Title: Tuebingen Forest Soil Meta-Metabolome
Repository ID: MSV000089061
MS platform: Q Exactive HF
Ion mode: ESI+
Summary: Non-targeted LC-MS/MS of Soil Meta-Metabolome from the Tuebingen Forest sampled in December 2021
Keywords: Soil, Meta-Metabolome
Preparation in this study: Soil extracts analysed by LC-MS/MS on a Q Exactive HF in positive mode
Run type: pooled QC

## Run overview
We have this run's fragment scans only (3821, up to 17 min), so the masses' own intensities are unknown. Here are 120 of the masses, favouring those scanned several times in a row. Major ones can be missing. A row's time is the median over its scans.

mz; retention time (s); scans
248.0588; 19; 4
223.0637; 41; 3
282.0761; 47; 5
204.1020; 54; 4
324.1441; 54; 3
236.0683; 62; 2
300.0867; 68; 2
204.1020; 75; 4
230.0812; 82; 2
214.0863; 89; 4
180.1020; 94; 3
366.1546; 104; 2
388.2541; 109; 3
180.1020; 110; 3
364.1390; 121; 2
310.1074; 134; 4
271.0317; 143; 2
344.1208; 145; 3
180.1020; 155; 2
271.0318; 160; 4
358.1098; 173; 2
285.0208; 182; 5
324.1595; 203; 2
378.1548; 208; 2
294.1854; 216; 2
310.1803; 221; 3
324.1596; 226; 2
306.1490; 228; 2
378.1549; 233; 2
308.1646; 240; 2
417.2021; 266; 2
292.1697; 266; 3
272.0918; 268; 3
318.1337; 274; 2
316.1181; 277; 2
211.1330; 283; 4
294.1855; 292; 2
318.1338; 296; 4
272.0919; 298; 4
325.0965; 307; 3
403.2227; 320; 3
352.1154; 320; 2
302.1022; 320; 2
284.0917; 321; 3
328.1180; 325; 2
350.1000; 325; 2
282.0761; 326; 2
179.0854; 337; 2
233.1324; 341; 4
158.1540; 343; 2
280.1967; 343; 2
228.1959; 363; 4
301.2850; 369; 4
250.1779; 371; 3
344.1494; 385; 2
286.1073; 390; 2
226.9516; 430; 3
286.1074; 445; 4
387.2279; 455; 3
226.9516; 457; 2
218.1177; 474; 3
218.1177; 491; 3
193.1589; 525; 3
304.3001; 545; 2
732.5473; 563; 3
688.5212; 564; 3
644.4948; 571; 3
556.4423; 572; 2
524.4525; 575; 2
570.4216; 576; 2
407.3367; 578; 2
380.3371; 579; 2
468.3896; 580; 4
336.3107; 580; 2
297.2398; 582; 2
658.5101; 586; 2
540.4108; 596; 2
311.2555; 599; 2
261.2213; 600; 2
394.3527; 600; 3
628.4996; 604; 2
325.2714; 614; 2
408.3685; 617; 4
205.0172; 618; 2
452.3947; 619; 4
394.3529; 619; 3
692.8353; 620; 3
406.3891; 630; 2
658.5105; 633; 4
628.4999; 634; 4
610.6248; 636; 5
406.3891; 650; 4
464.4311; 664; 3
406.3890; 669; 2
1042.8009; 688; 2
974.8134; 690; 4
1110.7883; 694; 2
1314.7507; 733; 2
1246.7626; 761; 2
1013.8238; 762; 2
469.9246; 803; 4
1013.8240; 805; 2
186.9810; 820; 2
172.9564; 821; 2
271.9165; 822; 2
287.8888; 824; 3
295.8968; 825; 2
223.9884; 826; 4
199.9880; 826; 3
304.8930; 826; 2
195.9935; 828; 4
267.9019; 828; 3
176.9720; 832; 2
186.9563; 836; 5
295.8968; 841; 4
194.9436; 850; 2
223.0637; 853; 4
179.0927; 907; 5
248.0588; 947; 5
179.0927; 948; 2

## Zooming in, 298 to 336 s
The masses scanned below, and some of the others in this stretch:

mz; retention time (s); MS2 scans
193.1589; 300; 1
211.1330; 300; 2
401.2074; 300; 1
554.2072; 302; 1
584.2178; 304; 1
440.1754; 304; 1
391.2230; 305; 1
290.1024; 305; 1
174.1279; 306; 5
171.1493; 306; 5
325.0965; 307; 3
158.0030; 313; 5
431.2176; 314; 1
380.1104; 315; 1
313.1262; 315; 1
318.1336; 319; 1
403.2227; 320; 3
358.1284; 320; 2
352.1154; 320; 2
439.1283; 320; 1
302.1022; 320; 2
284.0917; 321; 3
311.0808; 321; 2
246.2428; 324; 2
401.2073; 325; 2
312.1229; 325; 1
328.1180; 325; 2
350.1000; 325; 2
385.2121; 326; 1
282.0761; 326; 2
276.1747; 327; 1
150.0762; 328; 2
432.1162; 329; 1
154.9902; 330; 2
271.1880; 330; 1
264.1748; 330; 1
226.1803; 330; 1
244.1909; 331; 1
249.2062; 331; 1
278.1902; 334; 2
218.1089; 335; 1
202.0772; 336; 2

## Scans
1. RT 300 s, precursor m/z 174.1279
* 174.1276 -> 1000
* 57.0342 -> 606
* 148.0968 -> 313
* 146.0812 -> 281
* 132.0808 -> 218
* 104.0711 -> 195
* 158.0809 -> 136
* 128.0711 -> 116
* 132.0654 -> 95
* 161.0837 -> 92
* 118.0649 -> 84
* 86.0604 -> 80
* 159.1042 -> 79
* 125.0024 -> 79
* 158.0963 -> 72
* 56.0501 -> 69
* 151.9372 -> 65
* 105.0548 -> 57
Ion formula probably C12H16N+. Much of the strong signal is not assigned to this ion.

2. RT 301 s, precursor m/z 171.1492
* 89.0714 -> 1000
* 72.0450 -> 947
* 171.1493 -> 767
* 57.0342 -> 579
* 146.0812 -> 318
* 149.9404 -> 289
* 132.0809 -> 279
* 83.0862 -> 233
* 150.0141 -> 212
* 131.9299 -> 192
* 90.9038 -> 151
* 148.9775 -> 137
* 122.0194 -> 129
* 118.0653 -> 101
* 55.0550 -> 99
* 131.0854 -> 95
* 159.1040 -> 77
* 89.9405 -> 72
Likely formula C9H18N2O ([M+H]+, ion C9H19N2O+). (p = 0.71).
Fragment ions:
m/z 55.0550 C4H7+ loss of C5H12N2O
m/z 57.0342 C3H5O+ loss of C6H14N2
m/z 72.0450 C3H6NO+ loss of C6H13N
m/z 83.0862 C6H11+ loss of C3H8N2O
m/z 89.0714 C3H9N2O+ loss of C6H10
m/z 171.1493 C9H19N2O+ (precursor)

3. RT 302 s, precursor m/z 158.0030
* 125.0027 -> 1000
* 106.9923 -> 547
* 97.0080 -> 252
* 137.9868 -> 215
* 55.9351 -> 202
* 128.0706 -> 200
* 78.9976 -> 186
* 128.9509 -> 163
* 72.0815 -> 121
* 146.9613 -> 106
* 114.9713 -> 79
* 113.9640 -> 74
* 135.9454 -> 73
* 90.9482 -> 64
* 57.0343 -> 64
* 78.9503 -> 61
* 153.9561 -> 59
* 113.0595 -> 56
Formula: undetermined. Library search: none.

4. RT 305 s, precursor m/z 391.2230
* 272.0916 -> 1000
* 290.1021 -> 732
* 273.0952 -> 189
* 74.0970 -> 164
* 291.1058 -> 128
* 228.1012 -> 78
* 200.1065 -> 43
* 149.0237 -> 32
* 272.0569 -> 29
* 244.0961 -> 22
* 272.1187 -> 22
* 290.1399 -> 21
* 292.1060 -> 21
Low-mass fragments fit 74.0970 C4H12N+. Candidate ion formulas, none certain: C21H31N2O5+, score 0.10. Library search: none.

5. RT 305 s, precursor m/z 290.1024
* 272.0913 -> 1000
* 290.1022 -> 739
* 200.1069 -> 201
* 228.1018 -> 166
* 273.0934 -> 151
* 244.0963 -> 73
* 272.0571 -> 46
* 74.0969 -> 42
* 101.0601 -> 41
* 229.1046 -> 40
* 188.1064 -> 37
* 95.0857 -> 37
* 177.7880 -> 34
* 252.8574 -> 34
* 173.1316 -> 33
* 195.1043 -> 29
Likely formula C15H15NO5 ([M+H]+, ion C15H16NO5+). (p = 0.83).
Fragment ions:
m/z 101.0601 C5H9O2+ loss of C10H7NO3
m/z 200.1069 C13H14NO+ loss of C2H2O4
m/z 228.1018 C14H14NO2+ loss of CH2O3
m/z 244.0963 C14H14NO3+ loss of CH2O2
m/z 272.0913 C15H14NO4+ loss of H2O
m/z 290.1022 C15H16NO5+ (precursor)

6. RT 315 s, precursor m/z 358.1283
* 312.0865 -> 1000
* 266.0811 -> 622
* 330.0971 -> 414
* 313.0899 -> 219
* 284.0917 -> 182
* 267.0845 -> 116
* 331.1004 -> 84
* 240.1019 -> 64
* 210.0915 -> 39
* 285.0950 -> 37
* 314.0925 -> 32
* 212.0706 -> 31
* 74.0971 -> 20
Likely formula C19H19NO6 ([M+H]+, ion C19H20NO6+). (p = 0.87).
Chance of each structure for C19H19NO6 [M+H]+:
CCOC(=O)c1cn2c(cc1=O)-c1cc3c(cc1CC2)OCC(O)CO3 10%
other 90%
Fragment ions:
m/z 240.1019 C15H14NO2+ loss of C4H6O4
m/z 266.0811 C16H12NO3+ loss of C3H8O3
m/z 284.0917 C16H14NO4+ loss of C3H6O2
m/z 312.0865 C17H14NO5+ loss of C2H6O
m/z 330.0971 C17H16NO6+ loss of C2H4

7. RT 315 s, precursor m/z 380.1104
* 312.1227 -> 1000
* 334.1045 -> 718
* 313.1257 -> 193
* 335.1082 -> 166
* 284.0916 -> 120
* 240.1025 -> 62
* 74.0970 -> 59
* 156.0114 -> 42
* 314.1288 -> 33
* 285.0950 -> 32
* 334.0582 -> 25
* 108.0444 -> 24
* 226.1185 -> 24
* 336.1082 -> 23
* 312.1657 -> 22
Elutes with scan 6, and together they fit one molecule, C19H19NO6, as [M+H]+ there and [M+Na]+ here. So this ion is probably C19H19NNaO6+.
Fragment ions:
m/z 74.0970 C4H12N+
m/z 240.1025 C15H14NO2+ loss of C4H5NaO4
m/z 284.0916 C16H14NO4+ loss of C3H5NaO2
m/z 312.1227 C18H18NO4+ loss of CHNaO2

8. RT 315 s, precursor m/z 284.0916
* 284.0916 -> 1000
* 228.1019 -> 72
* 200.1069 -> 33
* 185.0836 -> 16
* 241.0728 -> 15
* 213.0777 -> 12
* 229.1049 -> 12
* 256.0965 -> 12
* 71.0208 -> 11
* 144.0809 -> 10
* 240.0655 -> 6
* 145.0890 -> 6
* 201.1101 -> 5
Ion formula probably C16H14NO4+. (p = 0.68).
Fragment ions:
m/z 144.0809 C10H10N+ loss of C6H4O4
m/z 185.0836 C12H11NO+•
m/z 200.1069 C13H14NO+ loss of C3O3
m/z 228.1019 C14H14NO2+ loss of C2O2
m/z 240.0655 C14H10NO3+ loss of C2H4O
m/z 241.0728 C14H11NO3+•
m/z 256.0965 C15H14NO3+ loss of CO
m/z 284.0916 C16H14NO4+ (precursor)

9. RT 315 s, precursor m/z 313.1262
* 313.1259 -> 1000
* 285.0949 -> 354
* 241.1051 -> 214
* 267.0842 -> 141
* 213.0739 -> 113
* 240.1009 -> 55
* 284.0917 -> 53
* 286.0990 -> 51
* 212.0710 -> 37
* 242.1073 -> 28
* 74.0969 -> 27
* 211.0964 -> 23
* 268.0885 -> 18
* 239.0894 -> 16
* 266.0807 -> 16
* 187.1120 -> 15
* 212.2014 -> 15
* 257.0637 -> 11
Neutral losses: C2H4 to 285.0949, C2H6O to 267.0842. Low-mass fragments fit 74.0969 C4H12N+. Candidate ion formulas, none certain: C19H21O2S+, score 0.22. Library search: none.

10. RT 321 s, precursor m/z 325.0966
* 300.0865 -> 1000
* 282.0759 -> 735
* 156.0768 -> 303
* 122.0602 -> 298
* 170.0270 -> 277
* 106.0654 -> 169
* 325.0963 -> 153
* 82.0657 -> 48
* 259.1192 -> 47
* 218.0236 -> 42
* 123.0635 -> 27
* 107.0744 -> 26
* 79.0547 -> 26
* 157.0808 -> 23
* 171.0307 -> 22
Low-mass fragments fit 156.0768 C6H10N3O2+, 122.0602 C7H8NO+, 106.0654 C7H8N+. Formula: undetermined. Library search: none.

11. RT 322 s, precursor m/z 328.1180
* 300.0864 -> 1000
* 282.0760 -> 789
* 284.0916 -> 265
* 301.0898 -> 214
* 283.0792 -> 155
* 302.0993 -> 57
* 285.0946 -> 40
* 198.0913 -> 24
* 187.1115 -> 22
Ion formula probably C18H18NO5+. (p = 0.77).
Fragment ions:
m/z 282.0760 C16H12NO4+ loss of C2H6O
m/z 284.0916 C16H14NO4+ loss of C2H4O
m/z 300.0864 C16H14NO5+ loss of C2H4

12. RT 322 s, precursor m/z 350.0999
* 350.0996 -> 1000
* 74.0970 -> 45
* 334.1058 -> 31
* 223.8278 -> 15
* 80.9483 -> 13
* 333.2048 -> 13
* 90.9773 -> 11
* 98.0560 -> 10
Ion formula probably C18H17NNaO5+. A better scan would help confirm this.

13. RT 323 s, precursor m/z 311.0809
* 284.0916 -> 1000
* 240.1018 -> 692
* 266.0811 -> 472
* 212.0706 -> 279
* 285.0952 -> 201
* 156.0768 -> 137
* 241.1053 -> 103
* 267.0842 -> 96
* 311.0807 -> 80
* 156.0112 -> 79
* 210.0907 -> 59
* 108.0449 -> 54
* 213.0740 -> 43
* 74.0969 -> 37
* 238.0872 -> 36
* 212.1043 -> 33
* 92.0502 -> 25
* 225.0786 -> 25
Ion formula probably C12H15N4O4S+. This spectrum alone may not be enough to confirm it. Much of the strong signal is not assigned to this ion.

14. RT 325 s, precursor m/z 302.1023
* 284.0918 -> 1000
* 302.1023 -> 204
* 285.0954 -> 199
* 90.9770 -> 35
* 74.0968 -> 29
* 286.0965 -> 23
Likely formula C16H15NO5 ([M+H]+, ion C16H16NO5+). (p = 0.96).
Fragment ions:
m/z 284.0918 C16H14NO4+ loss of H2O
m/z 302.1023 C16H16NO5+ (precursor)

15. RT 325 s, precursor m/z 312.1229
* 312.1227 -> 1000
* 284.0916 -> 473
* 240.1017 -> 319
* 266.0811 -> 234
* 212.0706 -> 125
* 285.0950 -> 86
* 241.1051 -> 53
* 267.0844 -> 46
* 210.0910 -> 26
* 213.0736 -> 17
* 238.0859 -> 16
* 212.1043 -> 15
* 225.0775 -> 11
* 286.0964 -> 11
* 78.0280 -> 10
Ion formula C18H18NO4+; adduct and structure open. (p = 1.00).
Fragment ions:
m/z 210.0910 C14H12NO+ loss of C4H6O3
m/z 212.0706 C13H10NO2+ loss of C5H8O2
m/z 240.1017 C15H14NO2+ loss of C3H4O2
m/z 266.0811 C16H12NO3+ loss of C2H6O
m/z 284.0916 C16H14NO4+ loss of C2H4
m/z 312.1227 C18H18NO4+ (precursor)

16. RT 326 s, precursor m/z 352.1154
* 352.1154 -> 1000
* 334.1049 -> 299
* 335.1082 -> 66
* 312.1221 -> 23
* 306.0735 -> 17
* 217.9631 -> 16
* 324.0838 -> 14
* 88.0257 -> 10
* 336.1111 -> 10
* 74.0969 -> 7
Likely formula C18H19NO5 ([M+Na]+, ion C18H19NNaO5+). (p = 0.73).
Fragment ions:
m/z 306.0735 C16H13NNaO4+ loss of C2H6O
m/z 324.0838 C16H15NNaO5+ loss of C2H4
m/z 334.1049 C18H17NNaO4+ loss of H2O
m/z 352.1154 C18H19NNaO5+ (precursor)

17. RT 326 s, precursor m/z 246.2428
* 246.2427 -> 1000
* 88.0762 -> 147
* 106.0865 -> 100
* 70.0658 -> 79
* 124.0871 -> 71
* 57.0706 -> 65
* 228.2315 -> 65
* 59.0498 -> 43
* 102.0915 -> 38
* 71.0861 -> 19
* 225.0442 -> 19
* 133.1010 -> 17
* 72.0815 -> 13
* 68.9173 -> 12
Ion formula C14H32NO2+; adduct and structure open. (p = 1.00).
Fragment ions:
m/z 57.0706 C4H9+ loss of C10H23NO2
m/z 59.0498 C3H7O+ loss of C11H25NO
m/z 71.0861 C5H11+ loss of C9H21NO2
m/z 246.2427 C14H32NO2+ (precursor)

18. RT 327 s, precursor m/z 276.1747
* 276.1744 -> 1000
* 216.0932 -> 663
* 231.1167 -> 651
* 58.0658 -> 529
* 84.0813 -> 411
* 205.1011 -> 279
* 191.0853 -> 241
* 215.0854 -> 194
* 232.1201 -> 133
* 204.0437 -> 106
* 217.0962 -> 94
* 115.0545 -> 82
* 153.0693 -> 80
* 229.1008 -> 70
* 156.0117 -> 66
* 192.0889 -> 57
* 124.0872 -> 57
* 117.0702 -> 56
[M+H]+ of C20H21N, probably cyclobenzaprine, CN(C)CCC=C1c2ccccc2C=Cc2ccccc21. (p = 0.74). Class: Dibenzocycloheptenes.
Chance of each structure for C20H21N [M+H]+:
cyclobenzaprine, CN(C)CCC=C1c2ccccc2C=Cc2ccccc21 74%
other 26%
Fragment ions:
m/z 58.0658 C3H8N+ dimethyliminium
m/z 84.0813 C5H10N+ loss of C15H12
m/z 115.0545 C9H7+ loss of C11H15N
m/z 117.0702 C9H9+ loss of C11H13N
m/z 153.0693 C12H9+ loss of C8H13N
m/z 191.0853 C15H11+ loss of C5H11N
m/z 205.1011 C16H13+ (piece *C=C1c2ccccc2C=Cc2ccccc21)
m/z 216.0932 C17H12+•
m/z 231.1167 C18H15+ loss of C2H7N
m/z 276.1744 C20H22N+ (precursor)

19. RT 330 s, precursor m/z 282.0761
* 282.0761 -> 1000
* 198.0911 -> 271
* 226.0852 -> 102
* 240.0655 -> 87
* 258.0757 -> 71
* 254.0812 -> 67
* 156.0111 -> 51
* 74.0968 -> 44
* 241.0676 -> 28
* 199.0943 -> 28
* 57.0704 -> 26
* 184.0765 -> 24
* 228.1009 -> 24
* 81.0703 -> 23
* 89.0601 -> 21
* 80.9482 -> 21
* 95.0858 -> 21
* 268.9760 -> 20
Ion formula probably C16H12NO4+. (p = 0.84).
Fragment ions:
m/z 184.0765 C12H10NO+ loss of C4H2O3
m/z 198.0911 C13H12NO+ loss of C3O3
m/z 240.0655 C14H10NO3+ loss of C2H2O
m/z 254.0812 C15H12NO3+ loss of CO
m/z 282.0761 C16H12NO4+ (precursor)

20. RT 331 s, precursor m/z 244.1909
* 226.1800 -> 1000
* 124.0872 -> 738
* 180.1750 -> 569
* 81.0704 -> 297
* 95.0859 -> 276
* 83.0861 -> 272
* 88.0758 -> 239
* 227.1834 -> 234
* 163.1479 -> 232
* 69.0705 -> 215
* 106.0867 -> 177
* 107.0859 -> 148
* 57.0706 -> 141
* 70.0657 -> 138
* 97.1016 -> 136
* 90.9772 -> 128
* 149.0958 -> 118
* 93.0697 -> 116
Ion formula C13H26NO3+; adduct and structure open. (p = 0.99).
Fragment ions:
m/z 57.0706 C4H9+ loss of C9H17NO3
m/z 69.0705 C5H9+ loss of C8H17NO3
m/z 81.0704 C6H9+ loss of C7H17NO3
m/z 83.0861 C6H11+ loss of C7H15NO3
m/z 93.0697 C7H9+
m/z 95.0859 C7H11+ loss of C6H15NO3
m/z 97.1016 C7H13+ loss of C6H13NO3
m/z 107.0859 C8H11+
m/z 149.0958 C10H13O+
m/z 163.1479 C12H19+
m/z 180.1750 C12H22N+ loss of CH2O2 + H2O
m/z 226.1800 C13H24NO2+ loss of H2O

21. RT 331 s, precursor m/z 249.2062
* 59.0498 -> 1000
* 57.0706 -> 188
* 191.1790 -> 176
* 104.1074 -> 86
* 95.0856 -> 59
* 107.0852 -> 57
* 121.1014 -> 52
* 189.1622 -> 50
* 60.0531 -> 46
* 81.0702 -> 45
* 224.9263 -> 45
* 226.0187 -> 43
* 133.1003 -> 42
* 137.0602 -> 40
Likely formula C13H28O4 ([M+H]+, ion C13H29O4+). (p = 0.94). Class: Organooxygen compounds.
Chance of each structure for C13H28O4 [M+H]+:
2-[2-(2-butoxypropoxy)propoxy]propan-1-ol, CCCCOC(C)COC(C)COC(C)CO 6%
3-[3-(3-butoxypropoxy)propoxy]propan-1-ol, CCCCOCCCOCCCOCCCO 6%
other 88%
Fragment ions:
m/z 57.0706 C4H9+ loss of C9H20O4
m/z 59.0498 C3H7O+ loss of C10H22O3
m/z 81.0702 C6H9+
m/z 95.0856 C7H11+
m/z 107.0852 C8H11+
m/z 121.1014 C9H13+

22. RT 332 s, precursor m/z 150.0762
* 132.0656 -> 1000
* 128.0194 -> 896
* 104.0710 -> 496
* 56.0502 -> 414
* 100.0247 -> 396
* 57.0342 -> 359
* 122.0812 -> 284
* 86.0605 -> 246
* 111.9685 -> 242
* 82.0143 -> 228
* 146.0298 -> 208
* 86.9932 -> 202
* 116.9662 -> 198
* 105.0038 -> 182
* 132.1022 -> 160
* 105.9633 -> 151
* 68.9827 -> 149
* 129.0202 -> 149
Likely formula C5H11NO4 ([M+H]+, ion C5H12NO4+). Much of the strong signal is not assigned to this ion.

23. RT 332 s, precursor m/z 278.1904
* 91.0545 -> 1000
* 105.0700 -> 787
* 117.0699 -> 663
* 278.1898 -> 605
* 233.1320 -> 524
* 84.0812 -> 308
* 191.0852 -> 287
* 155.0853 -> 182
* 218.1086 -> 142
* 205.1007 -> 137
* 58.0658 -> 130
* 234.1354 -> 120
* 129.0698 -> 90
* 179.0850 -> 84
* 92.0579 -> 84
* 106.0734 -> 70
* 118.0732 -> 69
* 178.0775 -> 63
Ion formula C20H24N+; adduct and structure open. (p = 1.00). Class: Dibenzocycloheptenes.
Fragment ions:
m/z 58.0658 C3H8N+
m/z 84.0812 C5H10N+ loss of C15H14
m/z 91.0545 C7H7+ loss of C13H17N
m/z 105.0700 C8H9+ loss of C12H15N
m/z 117.0699 C9H9+ loss of C11H15N
m/z 129.0698 C10H9+ loss of C10H15N
m/z 155.0853 C12H11+ loss of C8H13N
m/z 179.0850 C14H11+ loss of C6H13N
m/z 191.0852 C15H11+ loss of C5H13N
m/z 205.1007 C16H13+ loss of C4H11N
m/z 218.1086 C17H14+•
m/z 233.1320 C18H17+ loss of C2H7N
m/z 278.1898 C20H24N+ (precursor)

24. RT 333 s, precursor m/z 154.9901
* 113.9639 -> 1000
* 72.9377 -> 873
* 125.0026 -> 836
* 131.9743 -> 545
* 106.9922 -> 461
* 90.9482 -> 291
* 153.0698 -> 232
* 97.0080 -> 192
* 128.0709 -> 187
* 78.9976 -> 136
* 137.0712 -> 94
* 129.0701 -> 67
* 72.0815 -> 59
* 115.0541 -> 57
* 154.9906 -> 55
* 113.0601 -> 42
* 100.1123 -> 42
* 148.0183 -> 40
Probably not a sample metabolite as such: iron adduct ion, FeC4H7N2O+. (p = 0.90)

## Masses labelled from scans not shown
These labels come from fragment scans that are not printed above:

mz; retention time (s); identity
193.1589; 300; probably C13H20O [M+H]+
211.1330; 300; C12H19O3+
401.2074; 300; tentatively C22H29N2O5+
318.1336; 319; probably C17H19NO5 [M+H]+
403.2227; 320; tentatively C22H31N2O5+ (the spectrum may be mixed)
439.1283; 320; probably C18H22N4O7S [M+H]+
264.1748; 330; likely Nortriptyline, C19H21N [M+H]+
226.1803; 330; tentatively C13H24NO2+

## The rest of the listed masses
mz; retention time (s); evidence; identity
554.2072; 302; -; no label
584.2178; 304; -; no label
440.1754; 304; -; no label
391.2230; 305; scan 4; no label
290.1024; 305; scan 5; probably C15H15NO5 [M+H]+
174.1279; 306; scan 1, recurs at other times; tentatively C12H16N+ (the spectrum may be mixed) (perhaps background, or a peak's tail)
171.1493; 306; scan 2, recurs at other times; probably C9H18N2O [M+H]+ (perhaps background, or a peak's tail)
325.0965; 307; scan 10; no label
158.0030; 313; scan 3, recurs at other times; no label (perhaps background, or a peak's tail)
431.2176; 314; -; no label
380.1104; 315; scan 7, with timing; probably [M+Na]+ of the molecule that gives 358.1284 (C19H19NO6)
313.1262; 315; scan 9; no label
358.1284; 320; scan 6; probably C19H19NO6 [M+H]+
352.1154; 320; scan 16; probably C18H19NO5 [M+Na]+
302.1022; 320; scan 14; probably C16H15NO5 [M+H]+
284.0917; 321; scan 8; tentatively C16H14NO4+
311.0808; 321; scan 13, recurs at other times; tentatively C12H15N4O4S+ (the spectrum may be mixed) (perhaps background, or a peak's tail)
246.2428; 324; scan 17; C14H32NO2+
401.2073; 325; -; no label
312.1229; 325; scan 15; C18H18NO4+
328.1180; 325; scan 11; tentatively C18H18NO5+
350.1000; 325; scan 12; tentatively C18H17NNaO5+
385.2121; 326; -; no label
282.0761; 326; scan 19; tentatively C16H12NO4+
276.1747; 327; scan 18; likely cyclobenzaprine, C20H21N [M+H]+
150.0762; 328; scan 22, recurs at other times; probably C5H11NO4 [M+H]+ (the spectrum may be mixed) (perhaps background, or a peak's tail)
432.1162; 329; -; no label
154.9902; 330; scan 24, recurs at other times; probably an iron adduct ion (perhaps background, or a peak's tail)
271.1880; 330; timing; probably [M+Na]+ of the molecule that gives 249.2062 (C13H28O4)
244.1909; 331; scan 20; C13H26NO3+
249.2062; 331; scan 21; probably C13H28O4 [M+H]+
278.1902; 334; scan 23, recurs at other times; C20H24N+ (perhaps background, or a peak's tail)
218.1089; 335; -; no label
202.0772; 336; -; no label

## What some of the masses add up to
- At 320 s, 2 masses probably come from one molecule, C19H19NO6: 358.1284 [M+H]+ and 380.1104 [M+Na]+.
- At 331 s, 2 masses probably come from one molecule, C13H28O4: 249.2062 [M+H]+ and 271.1880 [M+Na]+.